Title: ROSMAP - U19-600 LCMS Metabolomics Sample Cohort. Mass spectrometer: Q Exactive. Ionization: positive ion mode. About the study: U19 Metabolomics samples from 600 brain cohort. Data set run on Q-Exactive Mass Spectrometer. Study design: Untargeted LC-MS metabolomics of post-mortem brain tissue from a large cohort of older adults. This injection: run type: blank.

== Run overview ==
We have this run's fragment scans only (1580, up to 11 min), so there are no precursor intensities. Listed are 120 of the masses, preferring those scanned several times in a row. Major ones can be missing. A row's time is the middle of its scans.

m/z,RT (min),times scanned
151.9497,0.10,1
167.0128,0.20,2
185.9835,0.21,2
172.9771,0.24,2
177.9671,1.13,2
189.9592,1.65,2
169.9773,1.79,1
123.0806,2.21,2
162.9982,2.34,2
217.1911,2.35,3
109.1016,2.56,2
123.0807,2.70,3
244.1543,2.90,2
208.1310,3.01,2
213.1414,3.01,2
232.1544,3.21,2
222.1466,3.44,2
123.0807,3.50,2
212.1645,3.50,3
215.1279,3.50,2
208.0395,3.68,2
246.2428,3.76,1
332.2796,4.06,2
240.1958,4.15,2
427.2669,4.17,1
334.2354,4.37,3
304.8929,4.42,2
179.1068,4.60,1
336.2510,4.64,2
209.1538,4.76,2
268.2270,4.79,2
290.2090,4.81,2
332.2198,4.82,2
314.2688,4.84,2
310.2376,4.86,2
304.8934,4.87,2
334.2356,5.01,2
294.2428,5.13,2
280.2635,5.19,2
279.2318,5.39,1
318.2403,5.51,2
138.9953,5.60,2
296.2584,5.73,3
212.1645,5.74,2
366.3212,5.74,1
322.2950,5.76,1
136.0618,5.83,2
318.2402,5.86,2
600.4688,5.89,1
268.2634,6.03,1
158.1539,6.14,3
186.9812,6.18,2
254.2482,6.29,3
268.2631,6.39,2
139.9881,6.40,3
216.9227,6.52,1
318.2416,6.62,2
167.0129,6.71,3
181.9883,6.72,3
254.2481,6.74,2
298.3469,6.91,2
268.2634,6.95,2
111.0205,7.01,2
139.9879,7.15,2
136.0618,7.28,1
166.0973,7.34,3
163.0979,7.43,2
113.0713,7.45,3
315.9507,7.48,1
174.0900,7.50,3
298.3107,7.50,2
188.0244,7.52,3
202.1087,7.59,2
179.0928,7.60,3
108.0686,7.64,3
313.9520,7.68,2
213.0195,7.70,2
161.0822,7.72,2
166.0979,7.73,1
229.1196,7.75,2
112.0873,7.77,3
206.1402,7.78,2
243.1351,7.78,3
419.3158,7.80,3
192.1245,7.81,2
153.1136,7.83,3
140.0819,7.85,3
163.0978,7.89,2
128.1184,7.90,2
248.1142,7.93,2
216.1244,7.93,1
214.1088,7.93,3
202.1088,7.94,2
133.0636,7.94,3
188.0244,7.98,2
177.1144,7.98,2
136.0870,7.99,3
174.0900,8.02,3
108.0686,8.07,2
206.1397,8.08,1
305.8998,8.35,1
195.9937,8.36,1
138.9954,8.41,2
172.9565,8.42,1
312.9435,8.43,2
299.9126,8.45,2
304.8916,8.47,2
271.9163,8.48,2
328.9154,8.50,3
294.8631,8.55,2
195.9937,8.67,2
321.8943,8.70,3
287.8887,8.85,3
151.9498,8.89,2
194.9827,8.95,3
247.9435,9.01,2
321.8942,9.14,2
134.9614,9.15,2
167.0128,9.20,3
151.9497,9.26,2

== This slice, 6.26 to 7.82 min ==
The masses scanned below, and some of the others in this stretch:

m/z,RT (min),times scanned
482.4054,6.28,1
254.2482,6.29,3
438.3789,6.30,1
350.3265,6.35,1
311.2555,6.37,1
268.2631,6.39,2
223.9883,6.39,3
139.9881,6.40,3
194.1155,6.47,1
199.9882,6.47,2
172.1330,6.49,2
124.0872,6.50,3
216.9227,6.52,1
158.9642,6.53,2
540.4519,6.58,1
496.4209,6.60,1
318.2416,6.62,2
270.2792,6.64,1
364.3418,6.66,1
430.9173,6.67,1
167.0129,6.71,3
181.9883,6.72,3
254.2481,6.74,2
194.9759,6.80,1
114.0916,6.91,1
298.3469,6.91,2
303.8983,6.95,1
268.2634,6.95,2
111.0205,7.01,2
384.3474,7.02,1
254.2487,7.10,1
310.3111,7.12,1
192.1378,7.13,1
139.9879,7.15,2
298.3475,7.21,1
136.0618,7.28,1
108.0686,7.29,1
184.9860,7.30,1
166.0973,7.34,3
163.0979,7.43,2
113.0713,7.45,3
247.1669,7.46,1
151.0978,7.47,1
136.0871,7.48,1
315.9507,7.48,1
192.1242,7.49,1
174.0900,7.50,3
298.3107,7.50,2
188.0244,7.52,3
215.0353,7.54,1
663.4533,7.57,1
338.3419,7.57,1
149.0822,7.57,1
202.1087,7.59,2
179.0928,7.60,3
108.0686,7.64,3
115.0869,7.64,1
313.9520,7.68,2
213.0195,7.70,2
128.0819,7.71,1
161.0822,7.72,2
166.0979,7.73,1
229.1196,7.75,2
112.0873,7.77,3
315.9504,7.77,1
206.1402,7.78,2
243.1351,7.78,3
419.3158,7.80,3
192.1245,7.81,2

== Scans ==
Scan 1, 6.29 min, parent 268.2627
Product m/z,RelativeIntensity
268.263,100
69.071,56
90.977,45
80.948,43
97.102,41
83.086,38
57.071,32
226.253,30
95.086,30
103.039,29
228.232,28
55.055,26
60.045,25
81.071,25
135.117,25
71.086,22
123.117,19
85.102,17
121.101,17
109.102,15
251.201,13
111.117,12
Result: The ion is C17H34NO+.
Peak assignments:
  55.055 C4H7+
  57.071 C4H9+
  60.045 C2H6NO+
  69.071 C5H9+
  71.086 C5H11+
  81.071 C6H9+
  83.086 C6H11+
  85.102 C6H13+
  95.086 C7H11+
  97.102 C7H13+
  109.102 C8H13+
  111.117 C8H15+
  121.101 C9H13+
  123.117 C9H15+
  135.117 C10H15+
  226.253 C15H32N+ loss of C2H2O
  228.232 C14H30NO+ loss of C3H4
  268.263 C17H34NO+ (precursor)

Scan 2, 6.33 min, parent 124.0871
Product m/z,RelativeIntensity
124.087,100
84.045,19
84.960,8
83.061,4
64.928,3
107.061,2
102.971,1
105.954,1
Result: Ion formula probably C6H10N3+.

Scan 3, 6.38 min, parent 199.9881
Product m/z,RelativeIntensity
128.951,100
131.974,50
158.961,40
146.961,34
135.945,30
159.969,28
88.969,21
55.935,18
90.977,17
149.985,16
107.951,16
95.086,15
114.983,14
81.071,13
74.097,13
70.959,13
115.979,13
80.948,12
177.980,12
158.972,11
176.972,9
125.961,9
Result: Reads as inorganic or metal-containing ion.

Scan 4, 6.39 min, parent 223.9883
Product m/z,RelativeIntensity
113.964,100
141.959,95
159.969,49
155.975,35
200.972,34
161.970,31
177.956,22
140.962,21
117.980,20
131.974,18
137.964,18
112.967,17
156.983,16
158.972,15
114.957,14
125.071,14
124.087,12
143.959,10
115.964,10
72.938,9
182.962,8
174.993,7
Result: Reads as inorganic or metal-containing ion.

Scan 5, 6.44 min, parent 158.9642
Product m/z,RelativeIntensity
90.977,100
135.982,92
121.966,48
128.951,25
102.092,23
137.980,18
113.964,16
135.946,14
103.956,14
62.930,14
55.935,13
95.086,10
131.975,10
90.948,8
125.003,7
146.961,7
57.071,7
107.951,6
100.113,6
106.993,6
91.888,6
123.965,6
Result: Reads as salt cluster ion.

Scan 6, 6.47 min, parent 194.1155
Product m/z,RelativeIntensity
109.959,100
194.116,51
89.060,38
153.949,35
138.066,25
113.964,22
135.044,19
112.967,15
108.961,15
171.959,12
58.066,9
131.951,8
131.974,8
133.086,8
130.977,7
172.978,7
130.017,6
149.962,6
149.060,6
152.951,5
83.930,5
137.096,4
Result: Ion formula probably C9H17NNaO2+. This ion alone may not settle the call. Some main peaks are unassigned, so the spectrum may be mixed.

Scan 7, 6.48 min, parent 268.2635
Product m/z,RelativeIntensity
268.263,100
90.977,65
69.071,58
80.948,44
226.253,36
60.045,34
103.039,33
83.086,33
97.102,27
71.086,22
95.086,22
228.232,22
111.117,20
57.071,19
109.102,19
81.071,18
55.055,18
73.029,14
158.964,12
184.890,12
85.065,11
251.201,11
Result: The ion is C17H34NO+.
Peak assignments:
  55.055 C4H7+
  57.071 C4H9+
  60.045 C2H6NO+
  69.071 C5H9+
  71.086 C5H11+
  81.071 C6H9+
  83.086 C6H11+
  85.065 C5H9O+
  95.086 C7H11+
  97.102 C7H13+
  109.102 C8H13+
  111.117 C8H15+
  226.253 C15H32N+ loss of C2H2O
  228.232 C14H30NO+ loss of C3H4
  268.263 C17H34NO+ (precursor)

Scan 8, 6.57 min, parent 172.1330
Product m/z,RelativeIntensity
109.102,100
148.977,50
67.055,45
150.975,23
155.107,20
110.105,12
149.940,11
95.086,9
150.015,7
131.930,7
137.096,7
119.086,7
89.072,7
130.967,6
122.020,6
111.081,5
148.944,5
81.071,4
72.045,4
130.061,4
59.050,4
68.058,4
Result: C9H18NO2+; most likely C9H14O2 as [M+NH4]+. No structure assigned.
Peak assignments:
  67.055 C5H7+
  81.071 C6H9+ loss of C3H9NO2
  95.086 C7H11+ loss of C2H7NO2
  109.102 C8H13+ loss of CH5NO2
  111.081 C7H11O+ loss of C2H7NO
  119.086 C9H11+ loss of 2 H2O + NH3
  137.096 C9H13O+ loss of H2O + NH3
  155.107 C9H15O2+ loss of NH3

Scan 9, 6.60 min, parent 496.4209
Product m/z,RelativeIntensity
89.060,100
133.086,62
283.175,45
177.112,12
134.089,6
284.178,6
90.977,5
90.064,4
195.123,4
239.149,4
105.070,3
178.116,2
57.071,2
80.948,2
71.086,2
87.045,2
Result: C26H58NO7+; most likely C26H54O7 as [M+NH4]+. No structure assigned. Likely class: Organooxygen compounds.
Peak assignments:
  283.175 C12H27O7+

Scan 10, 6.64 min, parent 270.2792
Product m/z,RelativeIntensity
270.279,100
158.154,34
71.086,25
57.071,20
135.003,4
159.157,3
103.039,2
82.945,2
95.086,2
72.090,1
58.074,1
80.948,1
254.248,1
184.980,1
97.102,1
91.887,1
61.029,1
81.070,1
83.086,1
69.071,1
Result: C17H36NO+; most likely C17H35NO as [M+H]+. No structure assigned.
Peak assignments:
  57.071 C4H9+
  71.086 C5H11+
  95.086 C7H11+
  158.154 C9H20NO+
  270.279 C17H36NO+ (precursor)
Structure candidates for C17H35NO [M+H]+, most likely first:
  N,N-bis(2-ethylhexyl)formamide, CCCCC(CC)CN(C=O)CC(CC)CCCC 0.24
  N-octylnonanamide, CCCCCCCCNC(=O)CCCCCCCC 0.06
  N,N-dioctylformamide, CCCCCCCCN(C=O)CCCCCCCC 0.04
  not listed 0.66

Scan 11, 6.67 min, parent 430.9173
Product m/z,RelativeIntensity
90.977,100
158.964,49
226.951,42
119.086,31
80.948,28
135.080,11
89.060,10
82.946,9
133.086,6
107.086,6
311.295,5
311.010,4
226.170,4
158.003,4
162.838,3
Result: Reads as salt cluster ion.

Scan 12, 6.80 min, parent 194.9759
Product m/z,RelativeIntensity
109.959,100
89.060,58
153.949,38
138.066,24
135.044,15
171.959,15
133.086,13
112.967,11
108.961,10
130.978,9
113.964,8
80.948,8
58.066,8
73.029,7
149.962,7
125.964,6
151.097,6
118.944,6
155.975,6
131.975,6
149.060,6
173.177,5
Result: Reads as inorganic or metal-containing ion.

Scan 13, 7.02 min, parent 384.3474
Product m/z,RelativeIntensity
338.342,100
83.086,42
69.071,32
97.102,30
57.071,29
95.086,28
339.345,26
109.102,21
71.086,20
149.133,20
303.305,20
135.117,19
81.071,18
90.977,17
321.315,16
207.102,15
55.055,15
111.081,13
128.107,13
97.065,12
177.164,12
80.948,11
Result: C23H46NO3+; most likely C23H45NO3 as [M+H]+. No structure assigned.
Peak assignments:
  55.055 C4H7+
  57.071 C4H9+
  69.071 C5H9+
  71.086 C5H11+
  81.071 C6H9+
  83.086 C6H11+
  95.086 C7H11+
  97.065 C6H9O+
  97.102 C7H13+
  109.102 C8H13+
  111.081 C7H11O+
  128.107 C7H14NO+
  135.117 C10H15+
  149.133 C11H17+
  177.164 C13H21+
  303.305 C22H39+
  321.315 C22H41O+ loss of CH5NO2
  338.342 C22H44NO+ loss of CH2O2

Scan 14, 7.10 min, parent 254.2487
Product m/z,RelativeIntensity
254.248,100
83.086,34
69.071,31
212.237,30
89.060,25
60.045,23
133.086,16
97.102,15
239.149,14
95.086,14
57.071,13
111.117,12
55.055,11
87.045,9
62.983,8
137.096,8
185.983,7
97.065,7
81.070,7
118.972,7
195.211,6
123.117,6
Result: The ion is C16H32NO+.
Peak assignments:
  55.055 C4H7+
  57.071 C4H9+
  60.045 C2H6NO+
  69.071 C5H9+
  81.070 C6H9+
  83.086 C6H11+
  95.086 C7H11+
  97.065 C6H9O+
  97.102 C7H13+
  111.117 C8H15+
  123.117 C9H15+
  137.096 C9H13O+
  195.211 C14H27+ loss of C2H5NO
  212.237 C14H30N+ loss of C2H2O
  254.248 C16H32NO+ (precursor)
Structure candidates, most likely first:
  N-(3-hydroxytetradecan-2-yl)acetamide, CCCCCCCCCCCC(O)C(C)NC(C)=O as [M+H-H2O]+ 0.18
  N-[(Z)-tetradec-9-enyl]acetamide, CCCCC=CCCCCCCCCNC(C)=O as [M+H]+ 0.14
  not listed 0.68

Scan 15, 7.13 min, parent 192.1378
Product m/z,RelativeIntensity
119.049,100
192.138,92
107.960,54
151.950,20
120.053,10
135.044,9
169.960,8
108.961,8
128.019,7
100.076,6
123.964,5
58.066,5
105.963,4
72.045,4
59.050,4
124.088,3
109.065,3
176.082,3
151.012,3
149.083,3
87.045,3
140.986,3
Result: The ion is C12H18NO+.
Peak assignments:
  58.066 C3H8N+
  72.045 C3H6NO+
  100.076 C5H10NO+ loss of C7H8
  119.049 C8H7O+ loss of C4H11N
  192.138 C12H18NO+ (precursor)

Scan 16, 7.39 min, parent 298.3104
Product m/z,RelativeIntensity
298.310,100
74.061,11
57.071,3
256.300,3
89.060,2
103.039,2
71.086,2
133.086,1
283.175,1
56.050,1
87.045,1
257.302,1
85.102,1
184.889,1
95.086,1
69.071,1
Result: C19H40NO+; most likely C19H39NO as [M+H]+. No structure assigned.
Peak assignments:
  56.050 C3H6N+
  57.071 C4H9+
  69.071 C5H9+
  71.086 C5H11+
  74.061 C3H8NO+
  85.102 C6H13+
  95.086 C7H11+
  256.300 C17H38N+ loss of C2H2O
  298.310 C19H40NO+ (precursor)
Structure candidates for C19H39NO [M+H]+, most likely first:
  N-hexadecyl-N-methylacetamide, CCCCCCCCCCCCCCCCN(C)C(C)=O 0.14
  not listed 0.86

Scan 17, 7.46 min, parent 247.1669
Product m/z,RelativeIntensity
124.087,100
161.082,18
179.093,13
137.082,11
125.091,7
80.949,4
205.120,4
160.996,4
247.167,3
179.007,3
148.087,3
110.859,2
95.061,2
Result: The ion is C12H19N6+.
Peak assignments:
  124.087 C6H10N3+
  137.082 C6H9N4+
  161.082 C8H9N4+ loss of C4H10N2
  247.167 C12H19N6+ (precursor)

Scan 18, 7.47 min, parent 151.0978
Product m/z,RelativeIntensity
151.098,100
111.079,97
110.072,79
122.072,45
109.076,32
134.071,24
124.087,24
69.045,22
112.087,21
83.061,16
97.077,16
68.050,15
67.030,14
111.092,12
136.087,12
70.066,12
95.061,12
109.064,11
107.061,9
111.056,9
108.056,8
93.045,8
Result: The ion is C7H11N4+.
Peak assignments:
  67.030 C3H3N2+ loss of C4H8N2
  68.050 C4H6N+ loss of C3H5N3
  69.045 C3H5N2+ loss of C4H6N2
  70.066 C4H8N+ loss of C3H3N3
  83.061 C4H7N2+ loss of C3H4N2
  93.045 C5H5N2+ loss of C2H6N2
  95.061 C5H7N2+ loss of C2H4N2
  97.077 C5H9N2+ loss of C2H2N2
  107.061 C6H7N2+ loss of CH4N2
  108.056 C5H6N3+ loss of C2H5N
  109.064 C5H7N3+•
  109.076 C6H9N2+ loss of CH2N2
  110.072 C5H8N3+ loss of C2H3N
  111.092 C6H11N2+ loss of CN2
  112.087 C5H10N3+ loss of C2HN
  122.072 C6H8N3+ loss of CH3N
  124.087 C6H10N3+ loss of HCN
  134.071 C7H8N3+ loss of NH3
  151.098 C7H11N4+ (precursor)

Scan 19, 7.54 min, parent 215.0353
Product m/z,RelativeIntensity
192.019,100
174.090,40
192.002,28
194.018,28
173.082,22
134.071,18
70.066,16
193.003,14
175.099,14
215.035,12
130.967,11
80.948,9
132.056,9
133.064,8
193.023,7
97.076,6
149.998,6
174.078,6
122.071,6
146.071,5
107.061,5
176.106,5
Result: No confident formula. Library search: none.

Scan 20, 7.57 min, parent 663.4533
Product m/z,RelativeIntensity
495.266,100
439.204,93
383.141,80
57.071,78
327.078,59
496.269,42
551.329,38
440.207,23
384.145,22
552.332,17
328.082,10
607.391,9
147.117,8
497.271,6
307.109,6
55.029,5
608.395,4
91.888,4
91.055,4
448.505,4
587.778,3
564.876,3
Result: Likely Tris(2,4-di-tert-butylphenyl)phosphate, CC(C)(C)c1ccc(OP(=O)(Oc2ccc(C(C)(C)C)cc2C(C)(C)C)Oc2ccc(C(C)(C)C)cc2C(C)(C)C)c(C(C)(C)C)c1 (C42H63O4P, [M+H]+).
Peak assignments:
  57.071 C4H9+
  147.117 C11H15+
  327.078 C18H16O4P+
  383.141 C22H24O4P+
  439.204 C26H32O4P+
  495.266 C30H40O4P+
  551.329 C34H48O4P+
  607.391 C38H56O4P+ loss of C4H8
Structure candidates for C42H63O4P [M+H]+, most likely first:
  Tris(2,4-di-tert-butylphenyl)phosphate, CC(C)(C)c1ccc(OP(=O)(Oc2ccc(C(C)(C)C)cc2C(C)(C)C)Oc2ccc(C(C)(C)C)cc2C(C)(C)C)c(C(C)(C)C)c1 0.83
  not listed 0.17

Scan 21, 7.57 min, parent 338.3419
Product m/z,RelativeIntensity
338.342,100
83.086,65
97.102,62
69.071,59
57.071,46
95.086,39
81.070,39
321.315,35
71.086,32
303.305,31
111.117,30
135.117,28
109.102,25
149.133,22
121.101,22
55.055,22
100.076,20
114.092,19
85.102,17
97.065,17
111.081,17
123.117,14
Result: [M+H]+ of FA 22:1 amide, C22H43NO; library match, given at the level the spectrum supports.
Peak assignments:
  55.055 C4H7+
  57.071 C4H9+
  69.071 C5H9+
  71.086 C5H11+
  81.070 C6H9+
  83.086 C6H11+
  85.102 C6H13+
  95.086 C7H11+
  97.065 C6H9O+
  97.102 C7H13+
  100.076 C5H10NO+
  109.102 C8H13+
  111.081 C7H11O+
  111.117 C8H15+
  114.092 C6H12NO+
  121.101 C9H13+
  123.117 C9H15+
  135.117 C10H15+
  149.133 C11H17+
  303.305 C22H39+ loss of H2O + NH3
  321.315 C22H41O+ loss of NH3
  338.342 C22H44NO+ (precursor)

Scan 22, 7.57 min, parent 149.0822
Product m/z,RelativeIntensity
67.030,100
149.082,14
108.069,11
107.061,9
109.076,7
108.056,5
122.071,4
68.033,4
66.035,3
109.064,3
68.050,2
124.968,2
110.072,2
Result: The ion is C7H9N4+.
Peak assignments:
  67.030 C3H3N2+ loss of C4H6N2
  107.061 C6H7N2+ loss of CH2N2
  108.056 C5H6N3+ loss of C2H3N
  108.069 C6H8N2+•
  109.076 C6H9N2+ loss of CN2
  122.071 C6H8N3+ loss of HCN
  149.082 C7H9N4+ (precursor)

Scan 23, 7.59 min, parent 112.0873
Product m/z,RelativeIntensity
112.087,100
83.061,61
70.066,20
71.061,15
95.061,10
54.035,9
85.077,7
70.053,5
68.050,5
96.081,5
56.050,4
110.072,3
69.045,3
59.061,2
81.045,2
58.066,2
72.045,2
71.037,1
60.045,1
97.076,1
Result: C5H10N3+; most likely C5H9N3 as [M+H]+. No structure assigned.
Peak assignments:
  54.035 C3H4N+ loss of C2H6N2
  56.050 C3H6N+ loss of C2H4N2
  68.050 C4H6N+ loss of CH4N2
  69.045 C3H5N2+ loss of C2H5N
  70.066 C4H8N+ loss of CH2N2
  71.061 C3H7N2+ loss of C2H3N
  83.061 C4H7N2+ loss of CH3N
  85.077 C4H9N2+ loss of HCN
  95.061 C5H7N2+ loss of NH3
  112.087 C5H10N3+ (precursor)

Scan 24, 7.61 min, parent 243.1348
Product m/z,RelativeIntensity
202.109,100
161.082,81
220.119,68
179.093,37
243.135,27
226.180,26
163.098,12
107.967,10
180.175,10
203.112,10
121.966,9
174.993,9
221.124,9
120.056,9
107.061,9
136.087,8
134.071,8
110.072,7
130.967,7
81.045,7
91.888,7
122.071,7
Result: The ion is C12H15N6+. This ion alone may not settle the call.
Peak assignments:
  81.045 C4H5N2+
  107.061 C6H7N2+
  110.072 C5H8N3+
  120.056 C6H6N3+
  122.071 C6H8N3+
  134.071 C7H8N3+
  136.087 C7H10N3+
  161.082 C8H9N4+ loss of C4H6N2
  163.098 C8H11N4+ loss of C4H4N2
  202.109 C10H12N5+ loss of C2H3N
  243.135 C12H15N6+ (precursor)

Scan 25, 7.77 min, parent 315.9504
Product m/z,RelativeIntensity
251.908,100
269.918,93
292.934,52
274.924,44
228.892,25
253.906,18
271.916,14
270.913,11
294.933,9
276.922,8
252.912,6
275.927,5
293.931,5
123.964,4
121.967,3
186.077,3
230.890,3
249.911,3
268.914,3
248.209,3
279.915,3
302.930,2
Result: Reads as inorganic or metal-containing ion.

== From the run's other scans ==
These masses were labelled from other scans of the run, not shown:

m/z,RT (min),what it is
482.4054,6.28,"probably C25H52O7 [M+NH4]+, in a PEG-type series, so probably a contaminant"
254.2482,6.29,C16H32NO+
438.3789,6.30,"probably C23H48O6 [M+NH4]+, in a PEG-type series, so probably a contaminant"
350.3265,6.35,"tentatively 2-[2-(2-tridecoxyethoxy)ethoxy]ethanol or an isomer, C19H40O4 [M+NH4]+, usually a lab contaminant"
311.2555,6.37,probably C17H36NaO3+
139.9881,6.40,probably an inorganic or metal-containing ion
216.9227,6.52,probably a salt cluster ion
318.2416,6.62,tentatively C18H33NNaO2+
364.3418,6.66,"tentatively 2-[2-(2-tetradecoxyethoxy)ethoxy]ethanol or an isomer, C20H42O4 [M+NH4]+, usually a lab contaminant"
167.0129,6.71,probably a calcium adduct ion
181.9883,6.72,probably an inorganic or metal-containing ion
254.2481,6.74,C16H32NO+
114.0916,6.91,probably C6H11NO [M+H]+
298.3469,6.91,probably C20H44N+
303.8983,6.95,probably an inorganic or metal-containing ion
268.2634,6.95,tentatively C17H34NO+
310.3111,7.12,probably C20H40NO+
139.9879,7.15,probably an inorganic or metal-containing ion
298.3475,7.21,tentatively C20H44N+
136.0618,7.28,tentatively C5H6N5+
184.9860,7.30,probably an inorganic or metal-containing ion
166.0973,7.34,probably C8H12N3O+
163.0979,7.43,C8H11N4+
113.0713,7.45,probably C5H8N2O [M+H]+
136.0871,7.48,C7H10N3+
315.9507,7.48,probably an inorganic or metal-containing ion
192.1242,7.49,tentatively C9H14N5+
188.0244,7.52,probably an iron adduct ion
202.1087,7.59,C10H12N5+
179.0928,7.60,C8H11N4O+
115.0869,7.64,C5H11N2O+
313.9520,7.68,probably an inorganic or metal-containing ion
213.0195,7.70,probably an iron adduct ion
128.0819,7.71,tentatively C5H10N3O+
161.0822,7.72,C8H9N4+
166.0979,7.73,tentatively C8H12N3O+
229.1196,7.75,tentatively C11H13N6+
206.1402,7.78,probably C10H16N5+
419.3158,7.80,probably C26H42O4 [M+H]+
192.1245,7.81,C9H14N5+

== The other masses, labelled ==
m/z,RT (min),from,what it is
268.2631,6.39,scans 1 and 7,C17H34NO+
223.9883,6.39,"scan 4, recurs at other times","probably an inorganic or metal-containing ion (perhaps background, or a peak's tail)"
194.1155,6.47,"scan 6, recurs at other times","tentatively C9H17NNaO2+ (the spectrum may be mixed) (perhaps background, or a peak's tail)"
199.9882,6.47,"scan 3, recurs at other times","probably an inorganic or metal-containing ion (perhaps background, or a peak's tail)"
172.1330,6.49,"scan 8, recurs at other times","probably C9H14O2 [M+NH4]+ (perhaps background, or a peak's tail)"
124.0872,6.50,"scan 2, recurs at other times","tentatively C6H10N3+ (perhaps background, or a peak's tail)"
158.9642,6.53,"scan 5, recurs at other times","probably a salt cluster ion (perhaps background, or a peak's tail)"
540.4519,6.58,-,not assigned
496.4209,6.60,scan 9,probably C26H54O7 [M+NH4]+
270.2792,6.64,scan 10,probably C17H35NO [M+H]+
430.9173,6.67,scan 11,probably a salt cluster ion
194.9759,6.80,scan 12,probably an inorganic or metal-containing ion
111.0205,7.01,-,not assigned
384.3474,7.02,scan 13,probably C23H45NO3 [M+H]+
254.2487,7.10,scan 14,C16H32NO+
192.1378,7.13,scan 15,C12H18NO+
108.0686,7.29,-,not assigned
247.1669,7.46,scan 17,C12H19N6+
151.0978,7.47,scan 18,C7H11N4+
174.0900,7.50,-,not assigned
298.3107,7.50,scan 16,probably C19H39NO [M+H]+
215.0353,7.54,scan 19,not assigned
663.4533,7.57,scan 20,"likely Tris(2,4-di-tert-butylphenyl)phosphate, C42H63O4P [M+H]+, usually a lab contaminant"
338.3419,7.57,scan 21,"putatively FA 22:1 amide, C22H43NO [M+H]+, usually a lab contaminant"
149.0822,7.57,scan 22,C7H9N4+
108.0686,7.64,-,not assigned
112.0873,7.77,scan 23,probably C5H9N3 [M+H]+
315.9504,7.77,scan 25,probably an inorganic or metal-containing ion
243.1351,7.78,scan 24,probably C12H15N6+